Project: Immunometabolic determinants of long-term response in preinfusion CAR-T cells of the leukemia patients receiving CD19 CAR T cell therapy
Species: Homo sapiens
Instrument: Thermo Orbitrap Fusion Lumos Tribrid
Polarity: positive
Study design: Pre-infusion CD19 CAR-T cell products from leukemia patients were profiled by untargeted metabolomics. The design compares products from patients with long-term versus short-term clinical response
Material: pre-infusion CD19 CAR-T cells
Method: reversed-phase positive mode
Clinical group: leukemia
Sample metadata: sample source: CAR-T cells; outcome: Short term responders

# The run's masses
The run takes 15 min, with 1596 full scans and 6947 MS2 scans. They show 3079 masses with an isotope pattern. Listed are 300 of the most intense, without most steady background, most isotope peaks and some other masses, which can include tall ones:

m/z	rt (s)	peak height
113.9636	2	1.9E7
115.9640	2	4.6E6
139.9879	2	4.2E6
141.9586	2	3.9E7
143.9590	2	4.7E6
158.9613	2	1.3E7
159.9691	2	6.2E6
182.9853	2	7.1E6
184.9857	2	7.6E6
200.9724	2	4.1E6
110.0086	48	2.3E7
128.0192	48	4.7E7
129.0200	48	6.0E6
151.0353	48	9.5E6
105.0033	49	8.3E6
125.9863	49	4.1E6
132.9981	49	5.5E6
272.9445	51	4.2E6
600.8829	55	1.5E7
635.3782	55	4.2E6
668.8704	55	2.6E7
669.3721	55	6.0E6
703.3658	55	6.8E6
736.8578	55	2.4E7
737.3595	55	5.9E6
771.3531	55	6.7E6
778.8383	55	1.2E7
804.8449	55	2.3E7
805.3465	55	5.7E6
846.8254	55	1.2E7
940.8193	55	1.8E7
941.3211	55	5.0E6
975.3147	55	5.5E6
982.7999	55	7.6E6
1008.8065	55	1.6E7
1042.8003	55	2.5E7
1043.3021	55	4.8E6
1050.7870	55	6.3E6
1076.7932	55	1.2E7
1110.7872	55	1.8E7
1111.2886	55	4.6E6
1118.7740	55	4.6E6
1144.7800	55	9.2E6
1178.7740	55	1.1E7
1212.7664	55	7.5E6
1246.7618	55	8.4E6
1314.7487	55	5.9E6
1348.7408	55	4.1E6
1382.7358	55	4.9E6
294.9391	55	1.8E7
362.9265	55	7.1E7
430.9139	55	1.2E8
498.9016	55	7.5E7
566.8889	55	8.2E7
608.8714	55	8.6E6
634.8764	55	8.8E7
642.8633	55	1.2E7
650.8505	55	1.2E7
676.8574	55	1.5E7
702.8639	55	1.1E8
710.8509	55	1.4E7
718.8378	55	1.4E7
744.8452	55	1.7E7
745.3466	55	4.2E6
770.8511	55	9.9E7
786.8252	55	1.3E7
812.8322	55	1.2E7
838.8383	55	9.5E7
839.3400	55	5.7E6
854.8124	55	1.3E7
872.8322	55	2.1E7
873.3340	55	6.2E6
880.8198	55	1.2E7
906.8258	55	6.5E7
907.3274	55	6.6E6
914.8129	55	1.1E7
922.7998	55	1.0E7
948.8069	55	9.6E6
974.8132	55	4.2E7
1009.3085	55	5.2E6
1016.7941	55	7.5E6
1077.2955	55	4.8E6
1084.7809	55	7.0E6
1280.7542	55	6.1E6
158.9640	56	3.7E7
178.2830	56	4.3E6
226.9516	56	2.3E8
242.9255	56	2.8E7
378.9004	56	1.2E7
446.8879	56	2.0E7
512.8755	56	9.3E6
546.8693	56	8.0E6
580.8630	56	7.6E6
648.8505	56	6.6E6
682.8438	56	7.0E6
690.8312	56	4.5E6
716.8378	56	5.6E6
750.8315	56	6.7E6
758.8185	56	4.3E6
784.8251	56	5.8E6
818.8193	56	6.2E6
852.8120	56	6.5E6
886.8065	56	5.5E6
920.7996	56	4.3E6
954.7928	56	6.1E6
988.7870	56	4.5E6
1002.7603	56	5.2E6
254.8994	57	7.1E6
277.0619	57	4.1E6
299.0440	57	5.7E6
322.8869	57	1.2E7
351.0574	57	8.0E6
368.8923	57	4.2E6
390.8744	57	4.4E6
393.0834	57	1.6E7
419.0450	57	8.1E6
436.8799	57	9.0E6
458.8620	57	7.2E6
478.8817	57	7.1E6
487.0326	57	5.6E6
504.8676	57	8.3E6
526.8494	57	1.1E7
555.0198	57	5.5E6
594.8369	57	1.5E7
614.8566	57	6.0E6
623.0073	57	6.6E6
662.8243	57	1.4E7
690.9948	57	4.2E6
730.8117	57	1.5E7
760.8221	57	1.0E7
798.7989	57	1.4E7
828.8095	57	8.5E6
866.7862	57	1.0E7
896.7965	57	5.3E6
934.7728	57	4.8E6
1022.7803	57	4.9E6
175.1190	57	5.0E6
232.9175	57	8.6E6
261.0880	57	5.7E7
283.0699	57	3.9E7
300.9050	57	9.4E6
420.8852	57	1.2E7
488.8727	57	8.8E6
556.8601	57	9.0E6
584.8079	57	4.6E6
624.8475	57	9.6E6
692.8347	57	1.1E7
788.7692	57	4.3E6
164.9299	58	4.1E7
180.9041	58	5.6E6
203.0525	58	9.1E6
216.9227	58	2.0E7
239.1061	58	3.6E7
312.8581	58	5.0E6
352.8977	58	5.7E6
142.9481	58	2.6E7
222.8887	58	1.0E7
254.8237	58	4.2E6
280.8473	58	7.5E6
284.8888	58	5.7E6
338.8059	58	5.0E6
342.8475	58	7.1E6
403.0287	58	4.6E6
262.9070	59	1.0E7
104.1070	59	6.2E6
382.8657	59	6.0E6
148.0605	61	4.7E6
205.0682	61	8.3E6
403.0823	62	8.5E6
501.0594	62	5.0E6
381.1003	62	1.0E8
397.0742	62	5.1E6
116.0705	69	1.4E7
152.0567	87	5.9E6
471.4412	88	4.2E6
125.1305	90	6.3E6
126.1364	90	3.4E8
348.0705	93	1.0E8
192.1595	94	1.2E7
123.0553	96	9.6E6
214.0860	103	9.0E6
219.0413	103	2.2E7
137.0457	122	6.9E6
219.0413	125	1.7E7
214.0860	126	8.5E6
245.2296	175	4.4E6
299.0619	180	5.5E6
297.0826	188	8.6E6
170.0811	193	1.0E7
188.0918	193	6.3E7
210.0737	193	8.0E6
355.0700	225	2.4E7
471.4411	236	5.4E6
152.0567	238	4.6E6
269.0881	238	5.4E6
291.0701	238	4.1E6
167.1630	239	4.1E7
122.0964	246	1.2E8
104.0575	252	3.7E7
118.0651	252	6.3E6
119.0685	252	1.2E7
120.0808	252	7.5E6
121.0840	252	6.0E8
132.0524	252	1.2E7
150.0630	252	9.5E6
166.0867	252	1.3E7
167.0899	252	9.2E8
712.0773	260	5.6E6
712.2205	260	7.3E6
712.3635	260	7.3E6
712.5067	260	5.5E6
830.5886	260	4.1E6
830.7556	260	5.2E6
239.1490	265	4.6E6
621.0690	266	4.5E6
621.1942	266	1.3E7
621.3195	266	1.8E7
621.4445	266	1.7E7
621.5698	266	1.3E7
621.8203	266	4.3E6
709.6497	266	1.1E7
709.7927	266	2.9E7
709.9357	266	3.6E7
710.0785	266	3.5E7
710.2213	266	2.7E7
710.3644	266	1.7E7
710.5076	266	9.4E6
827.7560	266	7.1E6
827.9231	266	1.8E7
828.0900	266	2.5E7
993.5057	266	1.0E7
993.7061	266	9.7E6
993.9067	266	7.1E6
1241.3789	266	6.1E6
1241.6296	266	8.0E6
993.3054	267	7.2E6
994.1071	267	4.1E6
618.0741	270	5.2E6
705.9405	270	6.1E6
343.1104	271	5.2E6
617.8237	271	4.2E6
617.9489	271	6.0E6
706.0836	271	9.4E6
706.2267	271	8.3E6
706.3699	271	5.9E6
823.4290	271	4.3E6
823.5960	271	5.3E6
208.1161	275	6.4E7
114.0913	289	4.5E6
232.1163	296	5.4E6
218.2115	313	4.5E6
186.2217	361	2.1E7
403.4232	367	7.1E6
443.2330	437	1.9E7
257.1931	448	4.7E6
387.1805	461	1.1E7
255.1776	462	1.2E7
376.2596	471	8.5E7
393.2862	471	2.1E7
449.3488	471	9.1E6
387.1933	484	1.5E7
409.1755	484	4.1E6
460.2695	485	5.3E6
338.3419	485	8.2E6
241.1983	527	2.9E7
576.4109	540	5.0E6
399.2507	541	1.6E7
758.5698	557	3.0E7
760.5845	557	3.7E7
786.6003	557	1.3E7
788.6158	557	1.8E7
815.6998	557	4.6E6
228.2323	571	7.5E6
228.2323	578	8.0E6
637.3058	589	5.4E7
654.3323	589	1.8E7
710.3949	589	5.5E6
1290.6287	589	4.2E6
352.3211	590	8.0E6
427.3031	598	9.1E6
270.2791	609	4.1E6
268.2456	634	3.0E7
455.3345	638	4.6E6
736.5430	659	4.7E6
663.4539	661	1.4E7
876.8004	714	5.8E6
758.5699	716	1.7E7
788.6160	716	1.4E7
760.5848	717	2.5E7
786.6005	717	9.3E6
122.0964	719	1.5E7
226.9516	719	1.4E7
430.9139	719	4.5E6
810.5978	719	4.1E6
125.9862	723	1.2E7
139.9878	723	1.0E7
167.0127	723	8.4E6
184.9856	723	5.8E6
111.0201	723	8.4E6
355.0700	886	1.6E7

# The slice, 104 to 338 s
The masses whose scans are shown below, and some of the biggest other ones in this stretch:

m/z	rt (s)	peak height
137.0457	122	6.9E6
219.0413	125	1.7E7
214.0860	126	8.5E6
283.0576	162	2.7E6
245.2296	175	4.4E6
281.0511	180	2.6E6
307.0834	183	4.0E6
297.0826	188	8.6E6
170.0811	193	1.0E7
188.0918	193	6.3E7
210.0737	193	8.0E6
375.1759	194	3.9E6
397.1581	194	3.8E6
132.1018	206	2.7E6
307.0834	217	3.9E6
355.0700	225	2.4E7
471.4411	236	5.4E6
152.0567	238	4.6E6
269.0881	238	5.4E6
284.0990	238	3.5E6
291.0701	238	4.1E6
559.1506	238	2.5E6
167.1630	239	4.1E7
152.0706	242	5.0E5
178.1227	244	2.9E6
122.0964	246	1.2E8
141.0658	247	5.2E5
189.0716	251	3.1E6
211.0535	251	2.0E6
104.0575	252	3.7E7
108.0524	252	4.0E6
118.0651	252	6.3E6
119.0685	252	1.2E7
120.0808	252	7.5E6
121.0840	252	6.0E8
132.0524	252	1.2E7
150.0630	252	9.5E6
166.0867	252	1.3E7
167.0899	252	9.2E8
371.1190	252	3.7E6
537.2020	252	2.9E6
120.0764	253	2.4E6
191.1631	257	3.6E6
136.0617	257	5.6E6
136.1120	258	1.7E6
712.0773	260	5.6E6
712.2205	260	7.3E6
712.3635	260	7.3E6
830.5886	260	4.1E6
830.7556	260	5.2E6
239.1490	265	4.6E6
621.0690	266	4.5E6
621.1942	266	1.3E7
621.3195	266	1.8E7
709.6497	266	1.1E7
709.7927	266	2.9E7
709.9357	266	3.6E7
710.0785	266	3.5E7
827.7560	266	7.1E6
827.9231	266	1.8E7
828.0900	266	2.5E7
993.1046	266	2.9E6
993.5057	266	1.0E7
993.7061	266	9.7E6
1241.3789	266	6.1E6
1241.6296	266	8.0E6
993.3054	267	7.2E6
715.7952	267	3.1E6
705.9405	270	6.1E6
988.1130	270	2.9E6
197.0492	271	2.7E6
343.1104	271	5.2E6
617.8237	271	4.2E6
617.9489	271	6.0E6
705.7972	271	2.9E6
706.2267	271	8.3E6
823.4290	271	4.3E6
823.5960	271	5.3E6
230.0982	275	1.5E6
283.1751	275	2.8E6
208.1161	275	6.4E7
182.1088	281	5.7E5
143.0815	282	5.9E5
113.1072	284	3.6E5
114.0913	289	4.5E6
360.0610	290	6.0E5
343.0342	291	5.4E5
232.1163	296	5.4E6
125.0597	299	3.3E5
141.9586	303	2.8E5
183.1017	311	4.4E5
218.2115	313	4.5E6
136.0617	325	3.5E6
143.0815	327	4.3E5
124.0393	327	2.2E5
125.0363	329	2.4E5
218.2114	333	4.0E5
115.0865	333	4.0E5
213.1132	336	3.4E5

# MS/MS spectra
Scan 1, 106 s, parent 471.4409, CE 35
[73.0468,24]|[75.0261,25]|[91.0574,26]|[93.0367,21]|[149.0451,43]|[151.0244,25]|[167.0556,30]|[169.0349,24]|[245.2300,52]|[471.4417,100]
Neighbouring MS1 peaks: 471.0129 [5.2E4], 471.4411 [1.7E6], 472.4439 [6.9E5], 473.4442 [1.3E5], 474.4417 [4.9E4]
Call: Unassigned.

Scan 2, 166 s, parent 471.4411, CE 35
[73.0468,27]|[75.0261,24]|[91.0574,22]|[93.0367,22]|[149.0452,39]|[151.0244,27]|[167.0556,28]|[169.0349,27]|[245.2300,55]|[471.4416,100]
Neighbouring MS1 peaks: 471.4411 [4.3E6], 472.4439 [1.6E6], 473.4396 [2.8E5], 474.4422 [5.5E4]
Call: Unassigned.

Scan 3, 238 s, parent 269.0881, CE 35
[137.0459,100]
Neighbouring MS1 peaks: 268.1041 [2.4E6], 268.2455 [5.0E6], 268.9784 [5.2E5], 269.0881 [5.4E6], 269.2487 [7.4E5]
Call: Tentatively Inosine, O=c1nc[nH]c2c1ncn2C1OC(CO)C(O)C1O (C10H12N4O5, [M+H]+). (p = 0.63).
Possible structures for C10H12N4O5 [M+H]+ (probability):
- Inosine, O=c1nc[nH]c2c1ncn2C1OC(CO)C(O)C1O (63%)
- Allopurinol riboside, OCC1OC(n2ncc3c(O)ncnc32)C(O)C1O (9%)
- not listed (28%)
Peak formulas, by exact mass:
- 137.0459 C5H5N4O+

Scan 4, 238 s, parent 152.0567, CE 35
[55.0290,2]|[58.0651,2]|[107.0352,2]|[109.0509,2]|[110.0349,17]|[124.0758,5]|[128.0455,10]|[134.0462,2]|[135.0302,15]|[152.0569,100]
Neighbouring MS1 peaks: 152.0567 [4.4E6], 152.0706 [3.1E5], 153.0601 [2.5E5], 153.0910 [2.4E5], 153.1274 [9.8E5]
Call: The ion is C5H6N5O+. (p = 1.00). Likely class: Imidazopyrimidines. May be an in-source fragment.
Peak formulas, by exact mass:
- 55.0290 C2H3N2+
- 107.0352 C4H3N4+
- 109.0509 C4H5N4+
- 110.0349 C4H4N3O+
- 134.0462 C5H4N5+
- 135.0302 C5H3N4O+
- 152.0569 precursor

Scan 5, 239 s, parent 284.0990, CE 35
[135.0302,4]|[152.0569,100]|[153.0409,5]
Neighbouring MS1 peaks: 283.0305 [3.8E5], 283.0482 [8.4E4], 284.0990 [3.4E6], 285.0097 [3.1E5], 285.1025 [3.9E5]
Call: [M+H]+ of C10H13N5O5; a weak lead is Guanosine, Nc1nc2c(ncn2C2OC(CO)C(O)C2O)c(=O)[nH]1 or something close to it. (p = 0.52).
Possible structures for C10H13N5O5 [M+H]+ (probability):
- Guanosine, Nc1nc2c(ncn2C2OC(CO)C(O)C2O)c(=O)[nH]1 (9%)
- Nc1[nH]c(=O)nc2c1ncn2C1(O)C(O)COC1CO (4%)
- not listed (87%)
Peak formulas, by exact mass:
- 152.0569 C5H6N5O+
- 153.0409 C5H5N4O2+

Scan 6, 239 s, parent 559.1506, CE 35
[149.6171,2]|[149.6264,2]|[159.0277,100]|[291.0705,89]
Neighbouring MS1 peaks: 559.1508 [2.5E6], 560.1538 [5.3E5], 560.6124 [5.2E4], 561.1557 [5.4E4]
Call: Appears at about the same time as scan 3, and the two masses fit one molecule, C10H12N4O5, as [M+H]+ there and [2M+Na]+ here. The ion is then C20H24N8NaO10+.
Peak formulas, by exact mass:
- 159.0277 C5H4N4NaO+

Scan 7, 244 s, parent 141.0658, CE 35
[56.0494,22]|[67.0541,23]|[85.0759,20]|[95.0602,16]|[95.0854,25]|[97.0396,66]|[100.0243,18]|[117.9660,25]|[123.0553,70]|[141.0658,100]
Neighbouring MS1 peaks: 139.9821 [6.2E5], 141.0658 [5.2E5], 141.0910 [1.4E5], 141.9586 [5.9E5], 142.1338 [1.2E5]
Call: The ion is C6H9N2O2+. (p = 0.95).
Peak formulas, by exact mass:
- 56.0494 C3H6N+
- 67.0541 C5H7+
- 85.0759 C4H9N2+
- 95.0602 C5H7N2+
- 97.0396 C4H5N2O+
- 123.0553 C6H7N2O+
- 141.0658 precursor

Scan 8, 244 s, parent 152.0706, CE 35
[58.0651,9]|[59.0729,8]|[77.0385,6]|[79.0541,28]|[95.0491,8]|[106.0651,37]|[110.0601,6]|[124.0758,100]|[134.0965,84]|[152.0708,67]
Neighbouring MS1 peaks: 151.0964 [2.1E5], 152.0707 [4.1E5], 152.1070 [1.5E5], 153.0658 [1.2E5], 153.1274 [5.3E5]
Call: The ion is C8H10NO2+. (p = 1.00).
Peak formulas, by exact mass:
- 77.0385 C6H5+
- 79.0541 C6H7+
- 95.0491 C6H7O+
- 106.0651 C7H8N+
- 110.0601 C6H8NO+
- 124.0758 C7H10NO+
- 152.0708 precursor

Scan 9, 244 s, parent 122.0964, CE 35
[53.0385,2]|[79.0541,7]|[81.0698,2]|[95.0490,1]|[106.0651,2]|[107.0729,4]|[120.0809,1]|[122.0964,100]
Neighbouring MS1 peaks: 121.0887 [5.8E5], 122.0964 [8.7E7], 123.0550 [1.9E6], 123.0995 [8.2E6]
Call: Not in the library, but it fragments like 3,5-Dimethylpyridine (Cc1cncc(C)c1) offset by +14.0157 = +CH2. 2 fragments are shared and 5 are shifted. So [M+H]+ of C8H11N. Likely change: one more CH2 (methylated form or homolog). The link is tentative.
Peak formulas, by exact mass:
- 53.0385 C4H5+
- 79.0541 C6H7+
- 81.0698 C6H9+
- 106.0651 C7H8N+
- 107.0729 C7H9N+•
- 122.0964 precursor

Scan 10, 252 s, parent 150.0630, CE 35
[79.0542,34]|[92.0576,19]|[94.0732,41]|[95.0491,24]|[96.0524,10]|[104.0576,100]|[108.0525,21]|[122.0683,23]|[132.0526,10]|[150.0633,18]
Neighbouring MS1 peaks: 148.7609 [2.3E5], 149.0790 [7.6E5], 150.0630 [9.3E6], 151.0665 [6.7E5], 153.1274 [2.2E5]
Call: Neutral losses: CO to 122.0683, C2H2O to 108.0525, CH2O2 to 104.0576.

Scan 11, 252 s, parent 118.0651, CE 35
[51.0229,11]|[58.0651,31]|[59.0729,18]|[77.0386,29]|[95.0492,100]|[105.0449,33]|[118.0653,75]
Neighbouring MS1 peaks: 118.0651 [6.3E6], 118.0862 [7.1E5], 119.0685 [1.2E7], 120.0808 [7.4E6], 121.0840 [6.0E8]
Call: Low-mass fragments fit 77.0386 C6H5+, 51.0229 C4H3+.

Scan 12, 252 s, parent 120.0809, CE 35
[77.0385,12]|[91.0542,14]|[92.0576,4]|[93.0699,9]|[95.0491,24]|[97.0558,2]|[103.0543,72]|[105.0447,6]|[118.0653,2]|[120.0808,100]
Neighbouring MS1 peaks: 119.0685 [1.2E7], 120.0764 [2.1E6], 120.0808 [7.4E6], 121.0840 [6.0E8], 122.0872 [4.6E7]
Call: Neutral losses: NH3 to 103.0543, HCN to 93.0699. Low-mass fragments fit 103.0543 C8H7+, 93.0699 C7H9+, 91.0542 C7H7+, 77.0385 C6H5+. Possible markers: 91.0542 (benzyl or tropylium).

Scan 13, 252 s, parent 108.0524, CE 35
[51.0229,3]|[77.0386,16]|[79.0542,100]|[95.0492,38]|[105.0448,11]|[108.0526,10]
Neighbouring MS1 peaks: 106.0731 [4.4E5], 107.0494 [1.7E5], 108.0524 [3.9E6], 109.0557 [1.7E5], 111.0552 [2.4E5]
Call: Unassigned.

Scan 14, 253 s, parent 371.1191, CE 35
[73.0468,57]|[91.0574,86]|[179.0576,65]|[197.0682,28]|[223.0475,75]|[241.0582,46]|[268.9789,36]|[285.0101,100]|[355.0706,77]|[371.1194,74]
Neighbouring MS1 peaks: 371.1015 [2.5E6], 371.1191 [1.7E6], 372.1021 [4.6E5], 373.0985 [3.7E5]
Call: Likely siloxane background ion. (p = 0.95) The spectrum may be mixed.

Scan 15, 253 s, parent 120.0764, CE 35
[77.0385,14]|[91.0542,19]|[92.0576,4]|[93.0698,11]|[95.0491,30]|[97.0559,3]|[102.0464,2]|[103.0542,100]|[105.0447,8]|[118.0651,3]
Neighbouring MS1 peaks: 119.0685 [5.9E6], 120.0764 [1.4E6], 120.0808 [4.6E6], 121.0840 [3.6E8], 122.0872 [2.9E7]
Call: Not annotated. The spectrum may be mixed.

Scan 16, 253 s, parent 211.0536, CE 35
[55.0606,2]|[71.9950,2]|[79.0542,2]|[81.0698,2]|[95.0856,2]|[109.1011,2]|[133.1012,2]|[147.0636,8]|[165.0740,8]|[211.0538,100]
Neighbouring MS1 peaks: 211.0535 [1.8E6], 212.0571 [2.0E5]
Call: Likely siloxane background ion. This scan alone may not settle the call. (p = 0.93)

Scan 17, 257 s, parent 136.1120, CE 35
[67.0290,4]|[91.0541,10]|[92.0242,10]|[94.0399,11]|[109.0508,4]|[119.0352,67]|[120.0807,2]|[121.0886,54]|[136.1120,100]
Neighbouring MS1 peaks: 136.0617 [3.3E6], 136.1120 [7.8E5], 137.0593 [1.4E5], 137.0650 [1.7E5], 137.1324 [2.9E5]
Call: The ion is C9H14N+. The spectrum may be mixed.

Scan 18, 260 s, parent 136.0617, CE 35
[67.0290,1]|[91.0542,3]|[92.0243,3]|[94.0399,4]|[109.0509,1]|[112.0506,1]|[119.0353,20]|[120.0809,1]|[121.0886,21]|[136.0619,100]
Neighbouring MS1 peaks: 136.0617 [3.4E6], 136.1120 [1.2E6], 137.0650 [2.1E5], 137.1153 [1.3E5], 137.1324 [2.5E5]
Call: The ion is C5H6N5+. (p = 1.00). Likely class: Imidazopyrimidines.
Peak formulas, by exact mass:
- 67.0290 C3H3N2+
- 92.0243 C4H2N3+
- 94.0399 C4H4N3+
- 109.0509 C4H5N4+
- 119.0353 C5H3N4+
- 136.0619 precursor

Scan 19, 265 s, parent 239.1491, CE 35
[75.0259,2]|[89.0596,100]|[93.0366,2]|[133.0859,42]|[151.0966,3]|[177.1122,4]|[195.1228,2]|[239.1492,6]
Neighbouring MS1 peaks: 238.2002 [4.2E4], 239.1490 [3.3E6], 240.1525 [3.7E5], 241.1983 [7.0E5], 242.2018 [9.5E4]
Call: [M+H]+ of C10H22O6, probably pentaethylene glycol, OCCOCCOCCOCCOCCO. (p = 0.90). Likely class: Organooxygen compounds.
Possible structures for C10H22O6 [M+H]+ (probability):
- pentaethylene glycol, OCCOCCOCCOCCOCCO (90%)
- not listed (10%)
Peak formulas, by exact mass:
- 89.0596 C4H9O2+
- 133.0859 C6H13O3+
- 177.1122 C8H17O4+
- 239.1492 precursor

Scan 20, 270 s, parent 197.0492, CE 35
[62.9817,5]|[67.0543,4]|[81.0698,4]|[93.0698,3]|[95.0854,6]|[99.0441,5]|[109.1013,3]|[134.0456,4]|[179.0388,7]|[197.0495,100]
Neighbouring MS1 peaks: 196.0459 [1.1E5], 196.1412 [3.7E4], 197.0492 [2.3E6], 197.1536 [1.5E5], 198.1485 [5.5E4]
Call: Neutral losses: H2O to 179.0388. Low-mass fragments fit 134.0456 C5H4N5+, 93.0698 C7H9+, 81.0698 C6H9+, 67.0543 C5H7+.

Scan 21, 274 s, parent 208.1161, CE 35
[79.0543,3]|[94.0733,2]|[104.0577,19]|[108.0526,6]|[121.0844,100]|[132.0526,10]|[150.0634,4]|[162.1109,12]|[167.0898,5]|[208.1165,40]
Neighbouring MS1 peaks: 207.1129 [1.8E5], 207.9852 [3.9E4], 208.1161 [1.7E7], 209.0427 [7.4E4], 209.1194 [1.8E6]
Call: The ion is C11H15N2O2+. The selected precursor is its M+1 isotope peak.

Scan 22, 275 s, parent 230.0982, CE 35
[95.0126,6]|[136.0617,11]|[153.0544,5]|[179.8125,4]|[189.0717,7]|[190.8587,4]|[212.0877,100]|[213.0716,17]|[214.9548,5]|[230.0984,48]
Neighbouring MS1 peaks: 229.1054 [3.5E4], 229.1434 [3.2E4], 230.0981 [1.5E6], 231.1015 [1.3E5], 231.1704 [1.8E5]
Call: Neutral losses: NH3 to 213.0716, H2O to 212.0877.

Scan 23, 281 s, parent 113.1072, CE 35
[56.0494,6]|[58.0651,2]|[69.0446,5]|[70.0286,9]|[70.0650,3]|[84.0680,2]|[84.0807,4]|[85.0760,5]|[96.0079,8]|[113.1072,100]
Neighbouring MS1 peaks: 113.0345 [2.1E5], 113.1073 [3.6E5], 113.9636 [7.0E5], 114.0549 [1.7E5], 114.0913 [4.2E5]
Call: Ion C6H13N2+, likely [M+H]+ of C6H12N2; structure open. (p = 0.82) The spectrum may be mixed.
Possible structures for C6H12N2 [M+H]+ (probability):
- 1,4-Diazabicyclo[2.2.2]octane, C1CN2CCN1CC2 (24%)
- not listed (76%)
Peak formulas, by exact mass:
- 56.0494 C3H6N+
- 58.0651 C3H8N+
- 69.0446 C3H5N2+
- 70.0650 C4H8N+
- 84.0807 C5H10N+
- 85.0760 C4H9N2+
- 113.1072 precursor

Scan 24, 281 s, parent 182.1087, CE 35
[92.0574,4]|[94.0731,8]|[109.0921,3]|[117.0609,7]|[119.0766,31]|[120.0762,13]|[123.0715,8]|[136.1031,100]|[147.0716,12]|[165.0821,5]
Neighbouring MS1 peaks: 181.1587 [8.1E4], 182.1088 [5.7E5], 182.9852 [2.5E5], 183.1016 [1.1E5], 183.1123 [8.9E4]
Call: Neutral losses: H2O + NH3 to 147.0716, CH2O2 to 136.1031.

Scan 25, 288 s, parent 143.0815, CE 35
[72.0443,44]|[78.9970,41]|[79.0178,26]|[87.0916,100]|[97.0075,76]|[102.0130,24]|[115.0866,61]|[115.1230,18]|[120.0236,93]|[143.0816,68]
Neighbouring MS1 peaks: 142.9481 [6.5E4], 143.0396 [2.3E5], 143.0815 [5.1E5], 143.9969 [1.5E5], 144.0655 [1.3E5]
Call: The ion is C6H11N2O2+. The spectrum may be mixed.

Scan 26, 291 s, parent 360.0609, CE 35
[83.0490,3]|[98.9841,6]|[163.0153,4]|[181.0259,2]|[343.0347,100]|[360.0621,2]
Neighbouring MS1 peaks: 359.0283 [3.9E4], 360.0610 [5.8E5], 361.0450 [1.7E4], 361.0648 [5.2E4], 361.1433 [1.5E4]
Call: Tentative formulas, best first: C10H20NO9P2+, score 0.73; C15H16NNaO6P+, score 0.13. Under C10H20NO9P2+: assigned product ions: 343.0347 C10H17O9P2+, 98.9841 H4O4P+. Neutral losses: NH3 to 343.0347.

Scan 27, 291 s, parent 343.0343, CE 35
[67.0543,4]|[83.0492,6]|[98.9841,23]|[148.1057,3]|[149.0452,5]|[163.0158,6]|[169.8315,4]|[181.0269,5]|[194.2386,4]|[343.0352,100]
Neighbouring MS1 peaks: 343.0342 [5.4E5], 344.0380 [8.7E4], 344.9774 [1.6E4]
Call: Low-mass fragments fit 83.0492 C5H7O+, 67.0543 C5H7+.

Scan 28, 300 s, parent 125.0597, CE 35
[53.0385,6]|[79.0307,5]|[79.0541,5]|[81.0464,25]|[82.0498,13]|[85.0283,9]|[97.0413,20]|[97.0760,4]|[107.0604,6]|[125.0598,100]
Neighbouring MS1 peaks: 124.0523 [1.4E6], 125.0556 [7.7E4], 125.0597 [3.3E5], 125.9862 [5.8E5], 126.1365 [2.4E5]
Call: Ion C7H9O2+, likely [M+H]+ of C7H8O2; structure open. The spectrum may be mixed.

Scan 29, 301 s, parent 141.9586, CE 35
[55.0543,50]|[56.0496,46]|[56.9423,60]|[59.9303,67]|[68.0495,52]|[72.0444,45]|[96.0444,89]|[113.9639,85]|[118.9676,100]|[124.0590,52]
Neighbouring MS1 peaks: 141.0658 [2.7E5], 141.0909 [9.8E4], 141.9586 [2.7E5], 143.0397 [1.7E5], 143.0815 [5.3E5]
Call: Neutral losses: CO to 113.9639.

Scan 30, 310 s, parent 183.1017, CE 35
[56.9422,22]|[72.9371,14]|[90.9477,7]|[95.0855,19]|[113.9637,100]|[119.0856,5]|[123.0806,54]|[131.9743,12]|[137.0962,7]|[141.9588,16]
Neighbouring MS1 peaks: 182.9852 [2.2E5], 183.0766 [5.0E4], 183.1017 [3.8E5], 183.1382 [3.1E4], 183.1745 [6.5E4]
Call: Ion C10H15O3+, likely [M+H]+ of C10H14O3; structure open. Much of the strong signal is not assigned to this ion. The spectrum may be mixed.

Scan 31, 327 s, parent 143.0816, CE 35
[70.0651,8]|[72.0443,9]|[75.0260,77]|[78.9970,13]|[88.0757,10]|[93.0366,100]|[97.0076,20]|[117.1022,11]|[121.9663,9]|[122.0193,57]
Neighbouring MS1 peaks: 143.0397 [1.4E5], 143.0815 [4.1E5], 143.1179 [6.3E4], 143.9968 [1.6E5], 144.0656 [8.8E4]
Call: The ion is C6H11N2O2+. This scan alone may not settle the call. Much of the strong signal is not assigned to this ion.

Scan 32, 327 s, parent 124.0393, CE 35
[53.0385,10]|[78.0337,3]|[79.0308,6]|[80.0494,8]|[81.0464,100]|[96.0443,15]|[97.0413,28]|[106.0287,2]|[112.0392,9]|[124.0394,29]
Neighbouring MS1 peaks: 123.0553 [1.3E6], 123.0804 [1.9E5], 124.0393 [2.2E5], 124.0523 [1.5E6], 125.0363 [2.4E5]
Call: Ion C6H6NO2+, likely [M+H]+ of C6H5NO2; structure open. The spectrum may be mixed.

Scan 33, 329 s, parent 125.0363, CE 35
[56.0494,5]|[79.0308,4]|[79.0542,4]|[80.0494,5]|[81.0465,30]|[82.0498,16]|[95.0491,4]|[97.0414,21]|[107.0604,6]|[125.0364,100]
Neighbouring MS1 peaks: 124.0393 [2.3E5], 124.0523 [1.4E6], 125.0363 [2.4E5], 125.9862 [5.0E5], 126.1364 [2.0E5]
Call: Tentative composition C5H10KO+. Another ion of the same compound would help confirm this. The spectrum may be mixed.

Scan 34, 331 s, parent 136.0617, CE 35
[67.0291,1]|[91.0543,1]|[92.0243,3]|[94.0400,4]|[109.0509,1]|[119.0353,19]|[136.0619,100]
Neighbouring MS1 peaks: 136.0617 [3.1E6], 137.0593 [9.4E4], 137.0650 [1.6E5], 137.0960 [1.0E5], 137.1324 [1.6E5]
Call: Neutral formula C5H5N5 ([M+H]+); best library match Adenine, SMILES Nc1ncnc2[nH]cnc12. A positional isomer or stereoisomer could give the same spectrum. Class: Organoheterocyclic compounds / Imidazopyrimidines.
Peak formulas, by exact mass:
- 67.0291 C3H3N2+
- 92.0243 C4H2N3+
- 94.0400 C4H4N3+
- 109.0509 C4H5N4+
- 119.0353 C5H3N4+
- 136.0619 precursor

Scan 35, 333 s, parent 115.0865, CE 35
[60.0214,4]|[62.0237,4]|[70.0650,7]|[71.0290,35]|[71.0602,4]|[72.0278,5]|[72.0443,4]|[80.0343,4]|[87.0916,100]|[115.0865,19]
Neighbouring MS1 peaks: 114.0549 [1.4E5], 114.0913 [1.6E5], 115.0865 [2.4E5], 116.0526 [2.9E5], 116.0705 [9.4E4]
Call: Ion C5H11N2O+, likely [M+H]+ of C5H10N2O; structure open. (p = 0.97).
Possible structures for C5H10N2O [M+H]+ (probability):
- 1-piperazinecarboxaldehyde, O=CN1CCNCC1 (31%)
- not listed (69%)
Peak formulas, by exact mass:
- 70.0650 C4H8N+
- 72.0443 C3H6NO+
- 87.0916 C4H11N2+
- 115.0865 precursor

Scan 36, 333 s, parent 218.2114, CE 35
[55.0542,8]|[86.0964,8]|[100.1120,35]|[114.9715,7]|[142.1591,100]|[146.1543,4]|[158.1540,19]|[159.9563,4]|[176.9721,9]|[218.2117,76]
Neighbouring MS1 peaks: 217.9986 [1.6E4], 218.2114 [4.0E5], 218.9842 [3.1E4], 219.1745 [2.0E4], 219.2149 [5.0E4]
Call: The ion is C12H28NO2+. (p = 0.99).
Peak formulas, by exact mass:
- 55.0542 C4H7+
- 86.0964 C5H12N+
- 100.1120 C6H14N+
- 142.1591 C9H20N+
- 146.1543 C8H20NO+
- 158.1540 C9H20NO+
- 218.2117 precursor

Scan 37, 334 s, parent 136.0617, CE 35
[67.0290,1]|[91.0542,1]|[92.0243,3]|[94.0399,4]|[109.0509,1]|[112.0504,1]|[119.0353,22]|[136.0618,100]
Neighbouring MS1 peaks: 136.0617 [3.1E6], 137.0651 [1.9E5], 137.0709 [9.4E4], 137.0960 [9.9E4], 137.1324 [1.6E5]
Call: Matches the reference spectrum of Adenine. Formula C5H5N5, ion [M+H]+, structure Nc1ncnc2[nH]cnc12. Compound class: Imidazopyrimidines.
Peak formulas, by exact mass:
- 67.0290 C3H3N2+
- 92.0243 C4H2N3+
- 94.0399 C4H4N3+
- 109.0509 C4H5N4+
- 119.0353 C5H3N4+
- 136.0618 precursor

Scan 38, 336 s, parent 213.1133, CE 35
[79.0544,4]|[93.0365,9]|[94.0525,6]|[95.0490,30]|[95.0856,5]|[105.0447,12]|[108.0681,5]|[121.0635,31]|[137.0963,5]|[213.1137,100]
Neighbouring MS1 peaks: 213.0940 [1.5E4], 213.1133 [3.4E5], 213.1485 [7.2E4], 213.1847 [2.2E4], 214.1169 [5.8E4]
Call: Tentatively Chrysoidine G, Nc1ccc(N=Nc2ccccc2)c(N)c1 (C12H12N4, [M+H]+). (p = 0.64). Likely class: Benzene and substituted derivatives.
Possible structures for C12H12N4 [M+H]+ (probability):
- Chrysoidine G, Nc1ccc(N=Nc2ccccc2)c(N)c1 (64%)
- 4,4'-diaminoazobenzene, Nc1ccc(N=Nc2ccc(N)cc2)cc1 (5%)
- not listed (31%)
Peak formulas, by exact mass:
- 79.0544 C6H7+
- 94.0525 C5H6N2+•
- 105.0447 C6H5N2+
- 108.0681 C6H8N2+•
- 121.0635 C6H7N3+•
- 213.1137 precursor

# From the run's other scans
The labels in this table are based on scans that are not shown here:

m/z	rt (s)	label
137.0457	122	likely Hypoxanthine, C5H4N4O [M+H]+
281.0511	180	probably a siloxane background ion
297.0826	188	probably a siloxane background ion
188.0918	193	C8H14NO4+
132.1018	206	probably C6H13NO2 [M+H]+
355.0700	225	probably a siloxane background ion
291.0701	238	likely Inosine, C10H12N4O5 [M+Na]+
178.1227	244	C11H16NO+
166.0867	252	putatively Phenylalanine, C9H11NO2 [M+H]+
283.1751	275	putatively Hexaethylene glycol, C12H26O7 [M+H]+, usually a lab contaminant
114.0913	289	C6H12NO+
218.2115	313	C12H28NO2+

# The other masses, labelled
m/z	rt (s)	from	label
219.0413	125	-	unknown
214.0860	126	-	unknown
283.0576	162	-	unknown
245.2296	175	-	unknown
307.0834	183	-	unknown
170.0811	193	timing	probably [M+H-H2O]+ of the molecule that gives 188.0918 (C8H13NO4)
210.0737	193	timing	probably [M+Na]+ of the molecule that gives 188.0918 (C8H13NO4)
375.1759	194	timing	probably [2M+H]+ of the molecule that gives 188.0918 (C8H13NO4)
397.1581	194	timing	probably [2M+Na]+ of the molecule that gives 188.0918 (C8H13NO4)
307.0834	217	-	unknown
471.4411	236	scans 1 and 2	unknown
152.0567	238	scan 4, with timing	C5H6N5O+, probably an in-source fragment of the molecule that gives 284.0990 (tentatively Guanosine or an isomer)
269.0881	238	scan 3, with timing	probably [M+H]+ of the molecule that gives 291.0701 (likely Inosine)
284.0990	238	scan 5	tentatively Guanosine or an isomer, C10H13N5O5 [M+H]+
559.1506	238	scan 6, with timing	probably [2M+Na]+ of the molecule that gives 291.0701 (likely Inosine)
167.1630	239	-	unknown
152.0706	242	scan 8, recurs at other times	C8H10NO2+ (perhaps background, or a peak's tail)
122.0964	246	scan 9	probably C8H11N [M+H]+
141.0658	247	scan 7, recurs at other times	C6H9N2O2+ (perhaps background, or a peak's tail)
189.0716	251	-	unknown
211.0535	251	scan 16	probably a siloxane background ion
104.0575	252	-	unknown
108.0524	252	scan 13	unknown
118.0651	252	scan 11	unknown
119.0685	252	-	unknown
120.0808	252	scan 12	unknown
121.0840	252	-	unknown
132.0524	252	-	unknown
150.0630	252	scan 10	unknown
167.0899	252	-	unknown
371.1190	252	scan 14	probably a siloxane background ion
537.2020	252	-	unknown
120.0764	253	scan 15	unknown
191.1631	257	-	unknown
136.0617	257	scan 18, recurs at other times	C5H6N5+ (perhaps background, or a peak's tail)
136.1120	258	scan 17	probably C9H14N+ (the spectrum may be mixed)
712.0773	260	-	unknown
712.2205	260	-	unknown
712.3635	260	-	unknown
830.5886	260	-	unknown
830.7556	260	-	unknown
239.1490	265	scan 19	likely pentaethylene glycol, C10H22O6 [M+H]+, usually a lab contaminant
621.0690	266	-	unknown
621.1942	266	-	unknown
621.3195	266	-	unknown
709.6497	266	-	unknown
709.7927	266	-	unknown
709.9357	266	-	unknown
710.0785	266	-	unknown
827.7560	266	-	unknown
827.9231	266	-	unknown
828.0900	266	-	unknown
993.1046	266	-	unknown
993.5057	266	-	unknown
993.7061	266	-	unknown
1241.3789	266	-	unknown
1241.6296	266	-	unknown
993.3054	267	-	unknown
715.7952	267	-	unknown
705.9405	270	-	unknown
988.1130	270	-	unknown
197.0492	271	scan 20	unknown
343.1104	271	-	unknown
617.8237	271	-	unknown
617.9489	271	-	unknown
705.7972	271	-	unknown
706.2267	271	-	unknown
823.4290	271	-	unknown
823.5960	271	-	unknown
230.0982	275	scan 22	unknown
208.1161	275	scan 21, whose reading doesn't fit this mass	unknown
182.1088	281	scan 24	unknown
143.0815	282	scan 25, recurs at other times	probably C6H11N2O2+ (the spectrum may be mixed) (perhaps background, or a peak's tail)
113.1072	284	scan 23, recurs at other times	probably C6H12N2 [M+H]+ (the spectrum may be mixed) (perhaps background, or a peak's tail)
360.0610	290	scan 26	unknown
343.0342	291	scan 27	unknown
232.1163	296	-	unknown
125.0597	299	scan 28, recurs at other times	probably C7H8O2 [M+H]+ (the spectrum may be mixed) (perhaps background, or a peak's tail)
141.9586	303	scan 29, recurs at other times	unknown (perhaps background, or a peak's tail)
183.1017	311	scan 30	probably C10H14O3 [M+H]+ (the spectrum may be mixed)
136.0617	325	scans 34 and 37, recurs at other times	putatively Adenine, C5H5N5 [M+H]+ (perhaps background, or a peak's tail)
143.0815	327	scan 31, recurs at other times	probably C6H11N2O2+ (the spectrum may be mixed) (perhaps background, or a peak's tail)
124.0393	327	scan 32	probably C6H5NO2 [M+H]+ (the spectrum may be mixed)
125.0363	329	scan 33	tentatively C5H10KO+ (the spectrum may be mixed)
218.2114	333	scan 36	C12H28NO2+
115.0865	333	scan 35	probably C5H10N2O [M+H]+
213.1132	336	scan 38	tentatively Chrysoidine G, C12H12N4 [M+H]+

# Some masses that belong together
- At 193 s, 5 masses probably come from one molecule, C8H13NO4: 188.0918 [M+H]+, 210.0737 [M+Na]+, 170.0811 [M+H-H2O]+, 375.1759 [2M+H]+ and 397.1581 [2M+Na]+.
- At 238 s, 3 masses probably come from one molecule, likely Inosine (C10H12N4O5): 291.0701 [M+Na]+, 269.0881 [M+H]+ and 559.1506 [2M+Na]+.
- At 238 s, 2 masses probably come from one molecule, tentatively Guanosine or an isomer (C10H13N5O5): 284.0990 [M+H]+ and 152.0567 fragment.